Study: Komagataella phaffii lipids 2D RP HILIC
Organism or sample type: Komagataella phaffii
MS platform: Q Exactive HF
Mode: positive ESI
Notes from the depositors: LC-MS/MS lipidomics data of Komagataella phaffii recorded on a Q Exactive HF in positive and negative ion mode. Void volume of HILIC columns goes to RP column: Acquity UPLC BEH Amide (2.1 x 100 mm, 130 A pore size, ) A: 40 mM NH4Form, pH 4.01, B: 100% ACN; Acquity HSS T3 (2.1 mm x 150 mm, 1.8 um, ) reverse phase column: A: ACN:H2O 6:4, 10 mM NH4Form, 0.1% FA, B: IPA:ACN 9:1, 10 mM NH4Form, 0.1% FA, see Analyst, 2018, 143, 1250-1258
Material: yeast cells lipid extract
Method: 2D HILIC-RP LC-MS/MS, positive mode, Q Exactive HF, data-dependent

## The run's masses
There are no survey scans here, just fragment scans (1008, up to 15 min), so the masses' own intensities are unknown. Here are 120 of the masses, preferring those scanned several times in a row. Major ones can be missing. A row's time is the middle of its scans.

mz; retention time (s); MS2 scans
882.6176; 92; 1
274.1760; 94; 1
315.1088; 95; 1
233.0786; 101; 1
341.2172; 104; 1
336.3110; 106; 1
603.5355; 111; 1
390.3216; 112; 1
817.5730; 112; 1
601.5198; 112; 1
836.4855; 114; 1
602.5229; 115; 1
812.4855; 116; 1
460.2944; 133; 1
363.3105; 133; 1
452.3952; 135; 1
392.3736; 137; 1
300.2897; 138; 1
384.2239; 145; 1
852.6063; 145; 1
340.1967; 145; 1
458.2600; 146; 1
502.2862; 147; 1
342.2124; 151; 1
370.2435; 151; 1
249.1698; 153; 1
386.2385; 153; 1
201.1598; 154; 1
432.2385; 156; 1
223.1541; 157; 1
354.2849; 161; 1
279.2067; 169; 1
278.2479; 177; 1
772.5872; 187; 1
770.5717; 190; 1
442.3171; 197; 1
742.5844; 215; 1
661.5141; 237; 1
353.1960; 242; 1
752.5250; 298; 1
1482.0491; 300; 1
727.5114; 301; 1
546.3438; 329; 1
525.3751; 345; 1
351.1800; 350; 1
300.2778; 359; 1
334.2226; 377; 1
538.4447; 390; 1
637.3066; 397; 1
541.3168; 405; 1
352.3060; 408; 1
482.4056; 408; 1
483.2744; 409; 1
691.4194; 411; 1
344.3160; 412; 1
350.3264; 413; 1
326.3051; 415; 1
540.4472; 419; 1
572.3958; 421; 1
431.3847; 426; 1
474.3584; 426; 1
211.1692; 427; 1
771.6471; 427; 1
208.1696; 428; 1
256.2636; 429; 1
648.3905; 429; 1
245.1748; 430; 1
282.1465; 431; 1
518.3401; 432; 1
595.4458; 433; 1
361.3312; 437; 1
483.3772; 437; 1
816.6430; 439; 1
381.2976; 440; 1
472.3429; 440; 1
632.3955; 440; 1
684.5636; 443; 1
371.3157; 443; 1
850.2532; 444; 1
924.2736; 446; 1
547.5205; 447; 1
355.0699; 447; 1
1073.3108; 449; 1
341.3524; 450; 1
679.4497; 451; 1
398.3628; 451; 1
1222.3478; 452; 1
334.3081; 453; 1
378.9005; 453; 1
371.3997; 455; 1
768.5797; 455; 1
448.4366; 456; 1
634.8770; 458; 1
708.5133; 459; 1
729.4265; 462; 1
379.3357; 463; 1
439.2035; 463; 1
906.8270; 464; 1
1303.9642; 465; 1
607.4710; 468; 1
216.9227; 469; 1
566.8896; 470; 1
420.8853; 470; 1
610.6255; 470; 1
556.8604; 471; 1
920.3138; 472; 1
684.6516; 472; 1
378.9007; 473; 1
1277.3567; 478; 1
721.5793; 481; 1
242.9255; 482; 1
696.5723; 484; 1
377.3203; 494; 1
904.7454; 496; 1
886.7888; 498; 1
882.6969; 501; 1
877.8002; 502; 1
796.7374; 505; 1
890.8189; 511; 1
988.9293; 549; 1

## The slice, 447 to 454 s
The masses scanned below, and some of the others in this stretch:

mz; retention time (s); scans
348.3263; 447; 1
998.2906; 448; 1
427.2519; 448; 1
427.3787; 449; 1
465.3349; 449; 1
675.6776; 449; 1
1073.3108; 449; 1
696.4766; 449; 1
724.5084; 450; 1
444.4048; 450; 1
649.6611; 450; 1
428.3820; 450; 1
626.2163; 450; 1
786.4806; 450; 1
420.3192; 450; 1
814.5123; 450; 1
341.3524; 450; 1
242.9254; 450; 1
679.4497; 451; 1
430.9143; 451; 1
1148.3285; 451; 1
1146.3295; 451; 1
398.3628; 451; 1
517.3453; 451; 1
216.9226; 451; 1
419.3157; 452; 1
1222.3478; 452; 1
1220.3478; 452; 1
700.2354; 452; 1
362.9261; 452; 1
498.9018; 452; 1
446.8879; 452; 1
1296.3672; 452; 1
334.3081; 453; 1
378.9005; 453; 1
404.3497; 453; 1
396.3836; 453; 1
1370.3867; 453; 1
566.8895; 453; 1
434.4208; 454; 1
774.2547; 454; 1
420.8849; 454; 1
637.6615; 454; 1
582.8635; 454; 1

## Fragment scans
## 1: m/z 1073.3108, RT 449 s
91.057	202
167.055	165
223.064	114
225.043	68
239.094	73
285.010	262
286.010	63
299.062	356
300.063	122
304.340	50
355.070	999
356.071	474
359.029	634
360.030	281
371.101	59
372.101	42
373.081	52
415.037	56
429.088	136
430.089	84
Reads as siloxane background ion.

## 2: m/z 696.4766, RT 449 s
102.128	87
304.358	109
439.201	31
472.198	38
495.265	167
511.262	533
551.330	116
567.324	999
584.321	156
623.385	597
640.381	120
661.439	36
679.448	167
Losses from the precursor: NH3 to 679.448. By mass alone: 102.128 C6H16N+. Tentative formulas, best first: C42H67NO5P+, score 0.17. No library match.

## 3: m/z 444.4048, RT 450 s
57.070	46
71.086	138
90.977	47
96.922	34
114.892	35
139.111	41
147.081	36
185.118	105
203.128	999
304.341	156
Likely formula C26H50O4 ([M+NH4]+, ion C26H54NO4+).
Ranked candidates for C26H50O4 [M+NH4]+:
- Dioctyl sebacate, CCCCCCCCOC(=O)CCCCCCCCC(=O)OCCCCCCCC: 0.13
- bis(2,2,4-trimethylpentyl) decanedioate, CC(C)CC(C)(C)COC(=O)CCCCCCCCC(=O)OCC(C)(C)CC(C)C: 0.07
- bis(6-methylheptyl) decanedioate, CC(C)CCCCCOC(=O)CCCCCCCCC(=O)OCCCCCC(C)C: 0.06
- bis (2ethylhexyl) sebacate, CCCCC(CC)COC(=O)CCCCCCCCC(=O)OCC(CC)CCCC: 0.06
- bis(2-propylpentyl) decanedioate, CCCC(CCC)COC(=O)CCCCCCCCC(=O)OCC(CCC)CCC: 0.03
- other: 0.65
Peak assignments:
- 57.070 = C4H9+
- 71.086 = C5H11+
- 139.111 = C9H15O+
- 185.118 = C10H17O3+
- 203.128 = C10H19O4+

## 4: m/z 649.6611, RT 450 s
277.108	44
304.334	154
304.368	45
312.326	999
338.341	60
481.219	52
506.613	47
Best ion formula, uncertain: C42H85N2O2+. Class: Fatty Acyls.
Peak assignments:
- 312.326 = C20H42NO+
- 338.341 = C22H44NO+

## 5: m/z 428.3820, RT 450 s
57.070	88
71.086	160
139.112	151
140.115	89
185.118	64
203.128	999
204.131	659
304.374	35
Likely formula C26H50O4 ([M+H]+, ion C26H51O4+). The selected precursor is its M+1 isotope peak.

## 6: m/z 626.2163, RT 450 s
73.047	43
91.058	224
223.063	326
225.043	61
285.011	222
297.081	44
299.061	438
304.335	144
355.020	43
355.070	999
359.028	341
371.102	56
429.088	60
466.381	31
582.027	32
Reads as siloxane background ion.

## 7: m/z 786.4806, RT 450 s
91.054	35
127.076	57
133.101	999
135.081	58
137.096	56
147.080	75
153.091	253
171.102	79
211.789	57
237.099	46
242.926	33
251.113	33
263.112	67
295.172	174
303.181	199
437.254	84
By mass alone: 137.096 C9H13O+, 135.081 C9H11O+, 133.101 C10H13+, 127.076 C7H11O2+. No formula scored well. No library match.

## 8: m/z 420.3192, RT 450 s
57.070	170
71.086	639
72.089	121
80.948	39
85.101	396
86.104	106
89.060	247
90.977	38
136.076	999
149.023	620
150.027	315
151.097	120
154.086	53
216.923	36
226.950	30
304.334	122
Composition C26H43O4+; not identified further. The selected precursor is its M+1 isotope peak.

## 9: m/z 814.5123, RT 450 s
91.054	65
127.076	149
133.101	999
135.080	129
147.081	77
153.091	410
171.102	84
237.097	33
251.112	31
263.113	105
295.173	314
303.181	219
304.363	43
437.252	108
By mass alone: 171.102 C9H15O3+, 133.101 C10H13+, 127.076 C7H11O2+, 91.054 C7H7+. No formula scored well. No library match.

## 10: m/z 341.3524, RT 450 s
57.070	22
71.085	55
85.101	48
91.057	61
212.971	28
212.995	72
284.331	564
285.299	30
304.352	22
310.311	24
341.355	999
Tentative formulas, best first: C21H45N2O+, score 0.54. Top candidate: [M+H]+ of C21H44N2O. Under C21H45N2O+: fragments: 310.311 C20H40NO+, 284.331 C19H42N+, 85.101 C6H13+, 71.085 C5H11+. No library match.

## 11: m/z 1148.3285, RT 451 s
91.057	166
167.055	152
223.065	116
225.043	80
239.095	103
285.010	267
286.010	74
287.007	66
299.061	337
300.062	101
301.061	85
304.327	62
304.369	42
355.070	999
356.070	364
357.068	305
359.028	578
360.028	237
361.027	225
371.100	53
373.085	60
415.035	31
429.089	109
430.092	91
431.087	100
Reads as siloxane background ion.

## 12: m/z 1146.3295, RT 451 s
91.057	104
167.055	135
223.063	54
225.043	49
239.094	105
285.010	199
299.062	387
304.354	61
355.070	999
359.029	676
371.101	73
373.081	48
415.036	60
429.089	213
Reads as siloxane background ion.

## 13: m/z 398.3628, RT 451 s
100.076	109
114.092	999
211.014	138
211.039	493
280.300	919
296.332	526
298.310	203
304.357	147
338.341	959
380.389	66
Likely formula C24H47NO3 ([M+H]+, ion C24H48NO3+).
Peak assignments:
- 100.076 = C5H10NO+
- 114.092 = C6H12NO+
- 280.300 = C19H38N+
- 296.332 = C20H42N+
- 298.310 = C19H40NO+
- 338.341 = C22H44NO+ (loss of C2H4O2)

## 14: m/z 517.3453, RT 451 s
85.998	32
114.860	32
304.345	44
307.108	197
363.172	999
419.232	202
Best ion formula, uncertain: C31H50O4P+.
Ranked candidates for C31H49O4P [M+H]+:
- CC(C)OP(=O)(Oc1ccc(C(C)(C)C)cc1C(C)(C)C)Oc1ccc(C(C)(C)C)cc1C(C)(C)C (in silico): 0.12
- other: 0.88
Peak assignments:
- 307.108 = C16H20O4P+
- 363.172 = C20H28O4P+

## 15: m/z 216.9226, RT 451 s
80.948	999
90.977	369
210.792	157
Best ion formula, uncertain: C5H4Cl3O3+. Some main peaks are unassigned, so the spectrum may be mixed.

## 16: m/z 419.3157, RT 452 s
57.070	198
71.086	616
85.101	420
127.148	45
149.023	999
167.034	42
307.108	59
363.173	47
Likely formula C26H42O4 ([M+H]+, ion C26H43O4+).
Peak assignments:
- 57.070 = C4H9+
- 71.086 = C5H11+
- 85.101 = C6H13+
- 127.148 = C9H19+
- 149.023 = C8H5O3+
- 167.034 = C8H7O4+

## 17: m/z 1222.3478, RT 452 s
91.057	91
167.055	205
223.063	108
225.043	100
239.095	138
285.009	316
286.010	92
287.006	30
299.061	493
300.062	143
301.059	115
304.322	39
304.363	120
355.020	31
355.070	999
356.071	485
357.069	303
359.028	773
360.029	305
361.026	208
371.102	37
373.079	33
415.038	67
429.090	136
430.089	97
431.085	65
Reads as siloxane background ion.

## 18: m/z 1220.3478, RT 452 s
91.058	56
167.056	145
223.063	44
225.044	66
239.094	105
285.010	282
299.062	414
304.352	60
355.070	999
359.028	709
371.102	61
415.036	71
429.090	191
Reads as siloxane background ion.

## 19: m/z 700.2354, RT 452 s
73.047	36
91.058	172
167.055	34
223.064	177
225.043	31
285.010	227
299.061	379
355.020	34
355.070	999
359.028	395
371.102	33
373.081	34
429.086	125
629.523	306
Reads as siloxane background ion.

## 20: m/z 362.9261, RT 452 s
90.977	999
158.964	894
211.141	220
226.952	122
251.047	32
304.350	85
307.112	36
Reads as salt cluster ion.

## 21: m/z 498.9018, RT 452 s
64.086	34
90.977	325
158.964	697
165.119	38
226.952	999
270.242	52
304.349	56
Reads as salt cluster ion.

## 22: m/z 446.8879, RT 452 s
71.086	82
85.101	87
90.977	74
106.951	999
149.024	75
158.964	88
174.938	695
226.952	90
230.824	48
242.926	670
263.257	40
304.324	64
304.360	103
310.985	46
Reads as inorganic or metal-containing ion.

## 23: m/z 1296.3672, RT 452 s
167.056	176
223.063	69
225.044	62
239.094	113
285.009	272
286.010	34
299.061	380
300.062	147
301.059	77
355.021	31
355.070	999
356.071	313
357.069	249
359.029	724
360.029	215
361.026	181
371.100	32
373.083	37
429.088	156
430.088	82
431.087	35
Reads as siloxane background ion.

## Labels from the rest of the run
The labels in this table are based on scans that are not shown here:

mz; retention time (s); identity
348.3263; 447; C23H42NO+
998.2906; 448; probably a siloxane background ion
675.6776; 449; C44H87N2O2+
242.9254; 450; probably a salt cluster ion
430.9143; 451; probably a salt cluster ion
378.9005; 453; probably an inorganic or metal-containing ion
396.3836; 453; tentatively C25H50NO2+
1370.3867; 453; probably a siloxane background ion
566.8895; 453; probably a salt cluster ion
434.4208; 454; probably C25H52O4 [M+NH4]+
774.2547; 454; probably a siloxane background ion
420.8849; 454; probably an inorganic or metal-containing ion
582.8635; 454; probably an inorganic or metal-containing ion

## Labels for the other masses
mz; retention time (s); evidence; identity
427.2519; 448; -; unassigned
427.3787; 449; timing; probably [M+H]+ of the molecule that gives 444.4048 (C26H50O4)
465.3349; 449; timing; probably [M+K]+ of the molecule that gives 444.4048 (C26H50O4)
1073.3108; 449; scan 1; probably a siloxane background ion
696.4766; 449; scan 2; unassigned
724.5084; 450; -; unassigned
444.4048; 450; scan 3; probably C26H50O4 [M+NH4]+
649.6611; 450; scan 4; tentatively C42H85N2O2+
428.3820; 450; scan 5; perhaps an isotope peak of C26H51O4+
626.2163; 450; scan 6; probably a siloxane background ion
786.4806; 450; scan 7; unassigned
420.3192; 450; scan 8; perhaps an isotope peak of C26H43O4+
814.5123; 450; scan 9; unassigned
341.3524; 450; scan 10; unassigned
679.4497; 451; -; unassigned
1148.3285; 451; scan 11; probably a siloxane background ion
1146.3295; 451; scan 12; probably a siloxane background ion
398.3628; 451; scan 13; probably C24H47NO3 [M+H]+
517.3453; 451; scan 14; tentatively C31H50O4P+
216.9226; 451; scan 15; tentatively C5H4Cl3O3+ (the spectrum may be mixed)
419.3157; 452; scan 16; probably C26H42O4 [M+H]+
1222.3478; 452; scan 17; probably a siloxane background ion
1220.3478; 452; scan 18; probably a siloxane background ion
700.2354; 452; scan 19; probably a siloxane background ion
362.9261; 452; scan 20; probably a salt cluster ion
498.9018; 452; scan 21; probably a salt cluster ion
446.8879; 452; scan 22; probably an inorganic or metal-containing ion
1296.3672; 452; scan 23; probably a siloxane background ion
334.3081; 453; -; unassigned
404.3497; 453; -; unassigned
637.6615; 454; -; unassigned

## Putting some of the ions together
- At 450 s, 3 masses probably come from one molecule, C26H50O4: 444.4048 [M+NH4]+, 427.3787 [M+H]+ and 465.3349 [M+K]+.